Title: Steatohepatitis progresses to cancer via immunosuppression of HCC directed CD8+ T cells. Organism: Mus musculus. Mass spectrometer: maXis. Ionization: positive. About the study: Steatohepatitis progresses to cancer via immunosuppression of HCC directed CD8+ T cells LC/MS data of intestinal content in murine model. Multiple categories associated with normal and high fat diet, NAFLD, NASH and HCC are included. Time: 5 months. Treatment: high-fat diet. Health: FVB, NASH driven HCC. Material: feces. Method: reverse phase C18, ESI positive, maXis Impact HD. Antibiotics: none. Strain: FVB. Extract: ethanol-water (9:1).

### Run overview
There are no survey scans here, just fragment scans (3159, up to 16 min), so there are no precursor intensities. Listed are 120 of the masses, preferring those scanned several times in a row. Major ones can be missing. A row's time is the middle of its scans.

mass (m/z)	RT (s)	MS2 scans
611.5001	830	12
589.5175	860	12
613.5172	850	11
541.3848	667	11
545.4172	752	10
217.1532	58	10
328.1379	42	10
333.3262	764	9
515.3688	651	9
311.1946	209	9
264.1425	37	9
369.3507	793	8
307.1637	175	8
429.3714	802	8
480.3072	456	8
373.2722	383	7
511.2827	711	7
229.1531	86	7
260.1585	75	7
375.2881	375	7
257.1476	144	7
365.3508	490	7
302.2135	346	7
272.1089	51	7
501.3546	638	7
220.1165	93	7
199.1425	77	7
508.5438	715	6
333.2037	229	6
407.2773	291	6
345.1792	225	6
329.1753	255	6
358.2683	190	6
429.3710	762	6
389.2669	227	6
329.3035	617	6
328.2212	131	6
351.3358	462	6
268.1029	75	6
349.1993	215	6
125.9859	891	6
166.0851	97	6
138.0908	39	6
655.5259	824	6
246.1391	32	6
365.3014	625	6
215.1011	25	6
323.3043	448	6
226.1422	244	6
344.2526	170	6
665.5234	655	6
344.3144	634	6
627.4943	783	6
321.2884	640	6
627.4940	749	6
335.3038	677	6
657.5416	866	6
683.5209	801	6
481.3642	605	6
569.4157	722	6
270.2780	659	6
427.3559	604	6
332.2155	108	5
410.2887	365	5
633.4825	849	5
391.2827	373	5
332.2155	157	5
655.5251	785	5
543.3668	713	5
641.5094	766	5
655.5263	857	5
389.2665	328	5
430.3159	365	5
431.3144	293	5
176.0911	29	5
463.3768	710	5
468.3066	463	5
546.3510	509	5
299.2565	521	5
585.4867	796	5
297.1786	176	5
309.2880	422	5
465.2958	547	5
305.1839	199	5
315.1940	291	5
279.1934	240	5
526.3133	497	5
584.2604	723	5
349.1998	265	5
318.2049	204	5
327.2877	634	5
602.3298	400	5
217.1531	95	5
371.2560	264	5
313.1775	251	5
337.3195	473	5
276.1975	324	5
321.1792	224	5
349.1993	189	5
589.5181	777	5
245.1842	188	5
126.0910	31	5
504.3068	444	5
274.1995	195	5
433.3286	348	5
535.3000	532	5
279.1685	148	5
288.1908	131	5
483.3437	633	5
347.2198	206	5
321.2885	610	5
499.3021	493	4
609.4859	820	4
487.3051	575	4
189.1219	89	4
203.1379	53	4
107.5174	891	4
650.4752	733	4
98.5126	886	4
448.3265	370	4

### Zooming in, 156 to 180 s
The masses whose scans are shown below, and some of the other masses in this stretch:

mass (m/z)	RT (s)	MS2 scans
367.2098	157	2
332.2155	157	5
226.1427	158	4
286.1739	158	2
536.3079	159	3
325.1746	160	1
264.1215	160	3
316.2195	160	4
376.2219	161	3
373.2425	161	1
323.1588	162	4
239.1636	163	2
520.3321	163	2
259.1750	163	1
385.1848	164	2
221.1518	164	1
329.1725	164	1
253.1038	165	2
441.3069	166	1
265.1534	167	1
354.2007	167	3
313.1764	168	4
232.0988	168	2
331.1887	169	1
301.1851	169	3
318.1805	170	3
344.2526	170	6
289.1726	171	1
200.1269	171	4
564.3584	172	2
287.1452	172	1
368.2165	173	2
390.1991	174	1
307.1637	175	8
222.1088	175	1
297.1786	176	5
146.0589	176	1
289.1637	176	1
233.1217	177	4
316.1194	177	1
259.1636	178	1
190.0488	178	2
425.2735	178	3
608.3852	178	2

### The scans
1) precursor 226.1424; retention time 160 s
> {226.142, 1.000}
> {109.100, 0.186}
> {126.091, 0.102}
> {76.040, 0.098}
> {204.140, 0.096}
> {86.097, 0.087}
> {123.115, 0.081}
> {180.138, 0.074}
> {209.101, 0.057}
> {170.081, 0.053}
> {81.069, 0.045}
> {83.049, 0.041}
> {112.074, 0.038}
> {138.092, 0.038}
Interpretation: Composition C12H20NO3+; not identified further.
Annotated peaks:
- m/z 76.040 C2H6NO2+
- m/z 81.069 C6H9+
- m/z 83.049 C5H7O+
- m/z 86.097 C5H12N+
- m/z 109.100 C8H13+
- m/z 126.091 C7H12NO+
- m/z 170.081 C8H12NO3+
- m/z 180.138 C11H18NO+
- m/z 226.142 C12H20NO3+ precursor

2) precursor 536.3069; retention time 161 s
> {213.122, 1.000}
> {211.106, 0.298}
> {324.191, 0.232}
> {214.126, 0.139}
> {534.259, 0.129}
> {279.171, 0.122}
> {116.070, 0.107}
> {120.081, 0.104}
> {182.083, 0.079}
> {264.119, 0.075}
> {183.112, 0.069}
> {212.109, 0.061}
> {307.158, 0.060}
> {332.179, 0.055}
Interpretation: Ion formula probably C26H42N5O7+. A better scan would help confirm this.
Annotated peaks:
- m/z 116.070 C5H10NO2+
- m/z 120.081 C8H10N+
- m/z 183.112 C9H15N2O2+
- m/z 211.106 C10H15N2O3+
- m/z 213.122 C10H17N2O3+
- m/z 264.119 C9H18N3O6+
- m/z 307.158 C11H23N4O6+
- m/z 324.191 C16H26N3O4+
- m/z 332.179 C14H26N3O6+

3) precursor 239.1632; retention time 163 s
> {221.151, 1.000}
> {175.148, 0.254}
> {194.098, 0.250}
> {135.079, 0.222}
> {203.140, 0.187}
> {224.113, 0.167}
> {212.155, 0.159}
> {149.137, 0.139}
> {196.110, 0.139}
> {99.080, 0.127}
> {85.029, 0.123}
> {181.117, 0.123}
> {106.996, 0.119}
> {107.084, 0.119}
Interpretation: Composition C14H23O3+; not identified further.

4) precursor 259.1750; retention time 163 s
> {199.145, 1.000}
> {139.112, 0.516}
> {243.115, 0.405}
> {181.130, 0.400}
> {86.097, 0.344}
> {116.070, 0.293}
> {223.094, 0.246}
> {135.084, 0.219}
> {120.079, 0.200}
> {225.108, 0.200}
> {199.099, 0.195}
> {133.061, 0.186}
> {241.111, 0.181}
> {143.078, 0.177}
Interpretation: Losses from the precursor: C6H6 to 181.130. Low-mass fragments fit 116.070 C5H10NO2+, 86.097 C5H12N+. Possible markers: 86.097 (leucine or isoleucine immonium). No confident formula. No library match.

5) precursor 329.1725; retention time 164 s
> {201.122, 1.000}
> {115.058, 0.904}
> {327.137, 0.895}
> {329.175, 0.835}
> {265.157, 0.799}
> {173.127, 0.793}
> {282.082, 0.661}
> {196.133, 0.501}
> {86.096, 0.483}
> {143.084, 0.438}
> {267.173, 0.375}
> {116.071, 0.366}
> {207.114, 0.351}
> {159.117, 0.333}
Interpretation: Losses from the precursor: CH2O2 + H2O to 265.157. Low-mass fragments fit 159.117 C12H15+, 116.071 C5H10NO2+, 86.096 C5H12N+. Possible markers: 86.096 (leucine or isoleucine immonium). No confident formula. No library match.

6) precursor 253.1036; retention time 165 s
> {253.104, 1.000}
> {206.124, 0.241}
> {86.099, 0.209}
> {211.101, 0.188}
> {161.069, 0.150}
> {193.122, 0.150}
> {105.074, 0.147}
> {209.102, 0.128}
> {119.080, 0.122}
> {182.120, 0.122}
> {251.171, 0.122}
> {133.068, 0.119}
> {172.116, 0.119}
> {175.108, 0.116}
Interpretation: Ion formula probably C11H18NaO5+. This ion alone may not settle the call. Much of the strong signal is not assigned to this ion.

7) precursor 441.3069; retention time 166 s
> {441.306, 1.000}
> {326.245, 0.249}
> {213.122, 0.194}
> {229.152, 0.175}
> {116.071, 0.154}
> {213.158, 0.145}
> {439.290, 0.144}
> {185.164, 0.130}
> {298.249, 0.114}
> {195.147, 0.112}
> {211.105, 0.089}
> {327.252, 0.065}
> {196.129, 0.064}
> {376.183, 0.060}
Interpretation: C22H41N4O5+; most likely C22H40N4O5 as [M+H]+. No structure assigned. A better scan would help confirm this.
Annotated peaks:
- m/z 116.071 C5H10NO2+
- m/z 185.164 C10H21N2O+
- m/z 195.147 C11H19N2O+
- m/z 196.129 C6H18N3O4+
- m/z 211.105 C10H15N2O3+
- m/z 213.122 C10H17N2O3+
- m/z 213.158 C11H21N2O2+
- m/z 229.152 C11H21N2O3+
- m/z 441.306 C22H41N4O5+ precursor

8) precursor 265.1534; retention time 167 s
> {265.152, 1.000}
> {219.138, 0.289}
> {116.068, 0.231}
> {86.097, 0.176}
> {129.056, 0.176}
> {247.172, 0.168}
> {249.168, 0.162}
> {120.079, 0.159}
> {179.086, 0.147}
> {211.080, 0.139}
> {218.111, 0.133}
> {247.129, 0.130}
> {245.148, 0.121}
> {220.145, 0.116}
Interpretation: Ion formula probably C14H21N2O3+.

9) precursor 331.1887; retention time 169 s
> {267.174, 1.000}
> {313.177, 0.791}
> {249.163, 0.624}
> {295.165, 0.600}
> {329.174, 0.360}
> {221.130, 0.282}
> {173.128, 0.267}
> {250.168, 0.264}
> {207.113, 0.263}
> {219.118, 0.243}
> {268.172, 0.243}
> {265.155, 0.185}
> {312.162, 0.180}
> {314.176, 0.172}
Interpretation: C20H27O4+; most likely C20H26O4 as [M+H]+. No structure assigned.

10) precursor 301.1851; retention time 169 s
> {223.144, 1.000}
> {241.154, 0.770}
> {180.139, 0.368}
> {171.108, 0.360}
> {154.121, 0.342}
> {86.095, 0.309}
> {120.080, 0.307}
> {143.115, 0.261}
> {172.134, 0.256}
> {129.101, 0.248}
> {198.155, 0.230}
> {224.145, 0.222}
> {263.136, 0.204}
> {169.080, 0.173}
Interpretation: Low-mass fragments fit 172.134 C9H18NO2+, 120.080 C8H10N+, 86.095 C5H12N+. Possible markers: 120.080 (phenylalanine immonium), 86.095 (leucine or isoleucine immonium). No confident formula. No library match.

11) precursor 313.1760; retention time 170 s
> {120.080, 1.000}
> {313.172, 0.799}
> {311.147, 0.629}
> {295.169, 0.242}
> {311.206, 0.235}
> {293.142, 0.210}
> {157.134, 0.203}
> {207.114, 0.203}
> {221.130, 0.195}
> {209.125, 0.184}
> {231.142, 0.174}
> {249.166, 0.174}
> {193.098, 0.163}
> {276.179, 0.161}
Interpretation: Low-mass fragments fit 157.134 C8H17N2O+, 120.080 C8H10N+. Possible markers: 120.080 (phenylalanine immonium). No confident formula. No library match.

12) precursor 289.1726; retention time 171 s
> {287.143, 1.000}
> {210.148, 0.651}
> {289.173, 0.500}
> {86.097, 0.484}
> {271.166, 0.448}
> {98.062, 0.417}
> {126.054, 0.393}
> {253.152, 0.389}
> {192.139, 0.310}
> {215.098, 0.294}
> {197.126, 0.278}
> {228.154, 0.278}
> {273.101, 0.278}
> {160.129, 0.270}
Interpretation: Losses from the precursor: 2 H2O to 253.152. Low-mass fragments fit 86.097 C5H12N+. Possible markers: 86.097 (leucine or isoleucine immonium). No confident formula. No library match.

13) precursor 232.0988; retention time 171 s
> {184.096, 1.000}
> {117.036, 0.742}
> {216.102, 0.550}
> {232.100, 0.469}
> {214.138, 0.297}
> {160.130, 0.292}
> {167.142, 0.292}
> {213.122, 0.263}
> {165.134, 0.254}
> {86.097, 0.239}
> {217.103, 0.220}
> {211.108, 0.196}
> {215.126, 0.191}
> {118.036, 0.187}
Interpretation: Ion formula probably C10H18NO3S+. Much of the strong signal is not assigned to this ion.

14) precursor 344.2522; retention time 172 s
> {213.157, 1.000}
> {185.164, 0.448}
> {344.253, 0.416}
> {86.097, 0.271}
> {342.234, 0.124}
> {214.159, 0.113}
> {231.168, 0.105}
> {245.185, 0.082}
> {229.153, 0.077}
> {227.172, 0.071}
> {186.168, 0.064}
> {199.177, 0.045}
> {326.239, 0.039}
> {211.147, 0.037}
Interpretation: Tentatively Ile-Val-Leu, CCC(C)C(N)C(=O)NC(C(=O)NC(CC(C)C)C(=O)O)C(C)C or a related isomer (C17H33N3O4, [M+H]+).
Annotated peaks:
- m/z 86.097 C5H12N+
- m/z 185.164 C10H21N2O+
- m/z 213.157 C11H21N2O2+
- m/z 229.153 C11H21N2O3+
- m/z 231.168 C11H23N2O3+
- m/z 245.185 C12H25N2O3+
- m/z 344.253 C17H34N3O4+ precursor

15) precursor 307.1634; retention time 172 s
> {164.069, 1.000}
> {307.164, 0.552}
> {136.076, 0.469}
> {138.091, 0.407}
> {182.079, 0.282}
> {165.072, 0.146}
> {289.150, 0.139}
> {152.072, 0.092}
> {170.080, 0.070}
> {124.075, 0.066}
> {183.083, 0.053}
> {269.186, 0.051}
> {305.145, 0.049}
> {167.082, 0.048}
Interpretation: Ion formula probably C16H23N2O4+. A better scan would help confirm this.

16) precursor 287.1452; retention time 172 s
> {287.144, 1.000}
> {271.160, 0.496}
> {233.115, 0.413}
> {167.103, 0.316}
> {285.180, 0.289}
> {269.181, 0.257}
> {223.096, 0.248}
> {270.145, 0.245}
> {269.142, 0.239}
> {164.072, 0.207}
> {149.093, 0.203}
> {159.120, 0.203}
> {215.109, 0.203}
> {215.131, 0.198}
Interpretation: Losses from the precursor: 3 H2O to 233.115. No confident formula. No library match.

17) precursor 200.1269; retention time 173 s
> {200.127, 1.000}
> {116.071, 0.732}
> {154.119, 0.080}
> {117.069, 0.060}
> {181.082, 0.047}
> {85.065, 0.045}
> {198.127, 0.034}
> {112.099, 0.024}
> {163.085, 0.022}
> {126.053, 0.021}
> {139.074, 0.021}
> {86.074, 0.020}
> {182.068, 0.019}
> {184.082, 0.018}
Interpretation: C10H18NO3+; most likely C10H17NO3 as [M+H]+. No structure assigned. A better scan would help confirm this.
Annotated peaks:
- m/z 85.065 C5H9O+
- m/z 116.071 C5H10NO2+
- m/z 117.069 C9H9+
- m/z 200.127 C10H18NO3+ precursor

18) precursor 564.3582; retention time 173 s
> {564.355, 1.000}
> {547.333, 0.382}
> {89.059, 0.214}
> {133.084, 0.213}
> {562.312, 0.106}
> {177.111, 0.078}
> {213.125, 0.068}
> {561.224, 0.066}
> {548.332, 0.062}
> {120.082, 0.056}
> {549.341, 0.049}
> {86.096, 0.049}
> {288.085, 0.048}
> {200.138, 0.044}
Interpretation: [M+NH4]+ of C24H50O13, probably dodecaethylene glycol, OCCOCCOCCOCCOCCOCCOCCOCCOCCOCCOCCOCCO.
Possible structures for C24H50O13 [M+NH4]+ (probability):
- dodecaethylene glycol, OCCOCCOCCOCCOCCOCCOCCOCCOCCOCCOCCOCCO 83%
- not listed 17%
Annotated peaks:
- m/z 89.059 C4H9O2+ (*CCOCCO)
- m/z 133.084 C6H13O3+ (*CCOCCOCCO)
- m/z 177.111 C8H17O4+ (*CCOCCOCCOCCO)
- m/z 213.125 C15H17O+
- m/z 547.333 C24H51O13+
- m/z 564.355 C24H54NO13+ precursor

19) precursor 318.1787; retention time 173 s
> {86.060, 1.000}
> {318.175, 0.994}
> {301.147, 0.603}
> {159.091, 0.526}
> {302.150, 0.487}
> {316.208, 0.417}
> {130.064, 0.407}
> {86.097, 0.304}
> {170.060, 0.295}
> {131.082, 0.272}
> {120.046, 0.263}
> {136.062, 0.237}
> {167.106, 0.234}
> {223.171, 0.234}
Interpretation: Low-mass fragments fit 86.097 C5H12N+, 86.060 C4H8NO+. Possible markers: 86.097 (leucine or isoleucine immonium). No confident formula. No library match.

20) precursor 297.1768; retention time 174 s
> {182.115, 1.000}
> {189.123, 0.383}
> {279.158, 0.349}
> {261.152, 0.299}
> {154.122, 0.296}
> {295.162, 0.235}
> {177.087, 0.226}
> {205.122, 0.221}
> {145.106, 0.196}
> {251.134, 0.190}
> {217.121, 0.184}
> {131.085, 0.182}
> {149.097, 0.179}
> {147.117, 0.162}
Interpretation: Ion formula probably C13H26N2NaO4+.
Annotated peaks:
- m/z 131.085 C10H11+
- m/z 147.117 C11H15+
- m/z 154.122 C9H16NO+
- m/z 182.115 C8H17NNaO2+
- m/z 205.122 C13H17O2+
- m/z 251.134 C11H20N2NaO3+

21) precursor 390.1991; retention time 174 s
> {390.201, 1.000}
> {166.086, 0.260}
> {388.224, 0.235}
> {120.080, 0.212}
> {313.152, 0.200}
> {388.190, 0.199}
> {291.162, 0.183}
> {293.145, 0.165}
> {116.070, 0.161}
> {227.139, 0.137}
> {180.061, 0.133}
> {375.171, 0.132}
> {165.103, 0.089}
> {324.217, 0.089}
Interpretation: C18H29N3NaO5+; most likely C18H29N3O5 as [M+Na]+. No structure assigned. Class: Polypeptides. This ion alone may not settle the call.
Annotated peaks:
- m/z 116.070 C5H10NO2+
- m/z 120.080 C8H10N+
- m/z 165.103 C9H13N2O+
- m/z 166.086 C9H12NO2+
- m/z 293.145 C13H22N2NaO4+
- m/z 390.201 C18H29N3NaO5+ precursor

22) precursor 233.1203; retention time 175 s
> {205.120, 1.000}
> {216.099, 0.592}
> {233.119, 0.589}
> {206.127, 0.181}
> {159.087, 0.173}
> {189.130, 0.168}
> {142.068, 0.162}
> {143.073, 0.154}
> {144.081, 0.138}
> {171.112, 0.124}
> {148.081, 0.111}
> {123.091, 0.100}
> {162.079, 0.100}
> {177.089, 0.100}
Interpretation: Losses from the precursor: CO2 to 189.130. No confident formula. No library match.

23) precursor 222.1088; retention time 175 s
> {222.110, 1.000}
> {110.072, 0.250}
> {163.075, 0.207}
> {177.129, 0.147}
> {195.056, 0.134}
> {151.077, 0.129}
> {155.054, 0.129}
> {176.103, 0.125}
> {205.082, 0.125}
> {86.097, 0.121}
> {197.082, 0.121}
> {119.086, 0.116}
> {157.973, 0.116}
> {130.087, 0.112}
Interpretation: Comes out with scan 17, and the two masses fit one molecule, C10H17NO3, as [M+H]+ there and [M+Na]+ here. So this ion is probably C10H17NNaO3+.
Annotated peaks:
- m/z 86.097 C5H12N+
- m/z 119.086 C9H11+
- m/z 130.087 C6H12NO2+
- m/z 163.075 C10H11O2+
- m/z 176.103 C9H15NNaO+
- m/z 205.082 C10H14NaO3+
- m/z 222.110 C10H17NNaO3+ precursor

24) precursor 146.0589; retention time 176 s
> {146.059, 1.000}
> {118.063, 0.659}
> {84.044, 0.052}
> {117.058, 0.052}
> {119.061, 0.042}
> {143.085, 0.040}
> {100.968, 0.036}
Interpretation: Composition C9H8NO+; not identified further.
Annotated peaks:
- m/z 118.063 C8H8N+
- m/z 146.059 C9H8NO+ precursor

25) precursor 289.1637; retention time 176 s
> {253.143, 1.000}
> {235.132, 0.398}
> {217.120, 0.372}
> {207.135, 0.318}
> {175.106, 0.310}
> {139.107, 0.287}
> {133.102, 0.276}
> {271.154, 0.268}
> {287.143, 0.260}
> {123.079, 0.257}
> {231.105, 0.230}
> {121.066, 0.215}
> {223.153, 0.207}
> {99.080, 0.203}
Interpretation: Losses from the precursor: H2O to 271.154, 2 H2O to 253.143, 3 H2O to 235.132. Low-mass fragments fit 133.102 C10H13+. Ranked ion formulas (unconfirmed): C15H21N4O2+, score 0.24. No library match.

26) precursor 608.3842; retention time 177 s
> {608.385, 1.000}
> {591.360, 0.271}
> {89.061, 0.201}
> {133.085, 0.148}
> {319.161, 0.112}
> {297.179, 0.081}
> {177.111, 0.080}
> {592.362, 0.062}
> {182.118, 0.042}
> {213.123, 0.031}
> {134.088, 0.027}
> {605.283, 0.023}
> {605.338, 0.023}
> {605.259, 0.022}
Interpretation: Ion formula probably C26H58NO14+.
Annotated peaks:
- m/z 89.061 C4H9O2+
- m/z 133.085 C6H13O3+
- m/z 177.111 C8H17O4+
- m/z 182.118 C10H16NO2+
- m/z 591.360 C26H55O14+
- m/z 608.385 C26H58NO14+ precursor

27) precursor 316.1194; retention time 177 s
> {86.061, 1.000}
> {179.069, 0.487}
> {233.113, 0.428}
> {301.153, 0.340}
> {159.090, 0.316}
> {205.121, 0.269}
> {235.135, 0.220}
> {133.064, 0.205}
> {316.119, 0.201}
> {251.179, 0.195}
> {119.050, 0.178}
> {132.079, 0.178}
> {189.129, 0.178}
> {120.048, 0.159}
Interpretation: No confident formula. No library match.

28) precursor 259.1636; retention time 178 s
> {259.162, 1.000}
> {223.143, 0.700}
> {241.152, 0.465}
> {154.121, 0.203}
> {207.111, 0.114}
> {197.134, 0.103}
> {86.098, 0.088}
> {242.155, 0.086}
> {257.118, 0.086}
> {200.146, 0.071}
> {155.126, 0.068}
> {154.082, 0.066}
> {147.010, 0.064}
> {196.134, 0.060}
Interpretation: C12H23N2O4+; most likely C12H22N2O4 as [M+H]+. No structure assigned.
Annotated peaks:
- m/z 154.121 C9H16NO+
- m/z 196.134 C11H18NO2+
- m/z 207.111 C11H15N2O2+
- m/z 223.143 C12H19N2O2+
- m/z 241.152 C12H21N2O3+
- m/z 259.162 C12H23N2O4+ precursor

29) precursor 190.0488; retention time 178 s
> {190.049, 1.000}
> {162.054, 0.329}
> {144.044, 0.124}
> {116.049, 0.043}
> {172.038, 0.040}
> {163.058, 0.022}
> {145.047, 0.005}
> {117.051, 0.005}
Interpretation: Formula C10H7NO3, ion [M+H]+. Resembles Kynurenic acid (O=C(O)c1cc(O)c2ccccc2n1) but not peak for peak; possibly an isomer. Compound class: Quinolines and derivatives.
Annotated peaks:
- m/z 116.049 C8H6N+
- m/z 144.044 C9H6NO+
- m/z 162.054 C9H8NO2+
- m/z 172.038 C10H6NO2+
- m/z 190.049 C10H8NO3+ precursor

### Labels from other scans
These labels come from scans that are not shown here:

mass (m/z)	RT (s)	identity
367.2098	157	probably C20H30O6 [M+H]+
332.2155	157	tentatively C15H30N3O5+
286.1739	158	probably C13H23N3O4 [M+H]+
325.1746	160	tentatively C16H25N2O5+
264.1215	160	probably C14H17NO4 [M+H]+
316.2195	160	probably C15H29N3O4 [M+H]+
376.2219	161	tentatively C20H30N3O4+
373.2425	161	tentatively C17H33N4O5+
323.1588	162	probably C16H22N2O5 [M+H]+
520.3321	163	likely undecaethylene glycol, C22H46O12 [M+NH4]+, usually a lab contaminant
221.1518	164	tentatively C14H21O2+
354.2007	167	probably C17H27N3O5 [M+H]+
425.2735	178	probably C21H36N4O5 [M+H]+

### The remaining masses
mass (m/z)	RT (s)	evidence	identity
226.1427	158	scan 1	C12H20NO3+
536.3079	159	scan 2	tentatively C26H42N5O7+
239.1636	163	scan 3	probably C14H23O3+
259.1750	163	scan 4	no label
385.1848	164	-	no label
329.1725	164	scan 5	no label
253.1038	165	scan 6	tentatively C11H18NaO5+ (the spectrum may be mixed)
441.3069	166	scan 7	probably C22H40N4O5 [M+H]+
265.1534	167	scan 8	tentatively C14H21N2O3+
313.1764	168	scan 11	no label
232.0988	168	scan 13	tentatively C10H18NO3S+ (the spectrum may be mixed)
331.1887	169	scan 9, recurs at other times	probably C20H26O4 [M+H]+ (perhaps background, or a peak's tail)
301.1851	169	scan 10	no label
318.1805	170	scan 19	no label
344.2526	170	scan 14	tentatively Ile-Val-Leu or an isomer, C17H33N3O4 [M+H]+
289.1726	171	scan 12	no label
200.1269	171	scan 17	probably C10H17NO3 [M+H]+
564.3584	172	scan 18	likely dodecaethylene glycol, C24H50O13 [M+NH4]+, usually a lab contaminant
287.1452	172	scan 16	no label
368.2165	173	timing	probably [M+H]+ of the molecule that gives 390.1991 (C18H29N3O5)
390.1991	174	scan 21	probably C18H29N3O5 [M+Na]+
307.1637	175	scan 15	tentatively C16H23N2O4+
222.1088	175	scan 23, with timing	probably [M+Na]+ of the molecule that gives 200.1269 (C10H17NO3)
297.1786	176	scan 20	tentatively C13H26N2NaO4+
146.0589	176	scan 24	C9H8NO+
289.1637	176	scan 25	no label
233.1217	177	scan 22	no label
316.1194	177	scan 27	no label
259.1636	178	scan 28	probably C12H22N2O4 [M+H]+
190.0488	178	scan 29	tentatively Kynurenic acid or an isomer, C10H7NO3 [M+H]+
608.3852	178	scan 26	tentatively C26H58NO14+

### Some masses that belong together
- At 171 s, 2 masses probably come from one molecule, C10H17NO3: 200.1269 [M+H]+ and 222.1088 [M+Na]+.
- At 174 s, 2 masses probably come from one molecule, C18H29N3O5: 390.1991 [M+Na]+ and 368.2165 [M+H]+.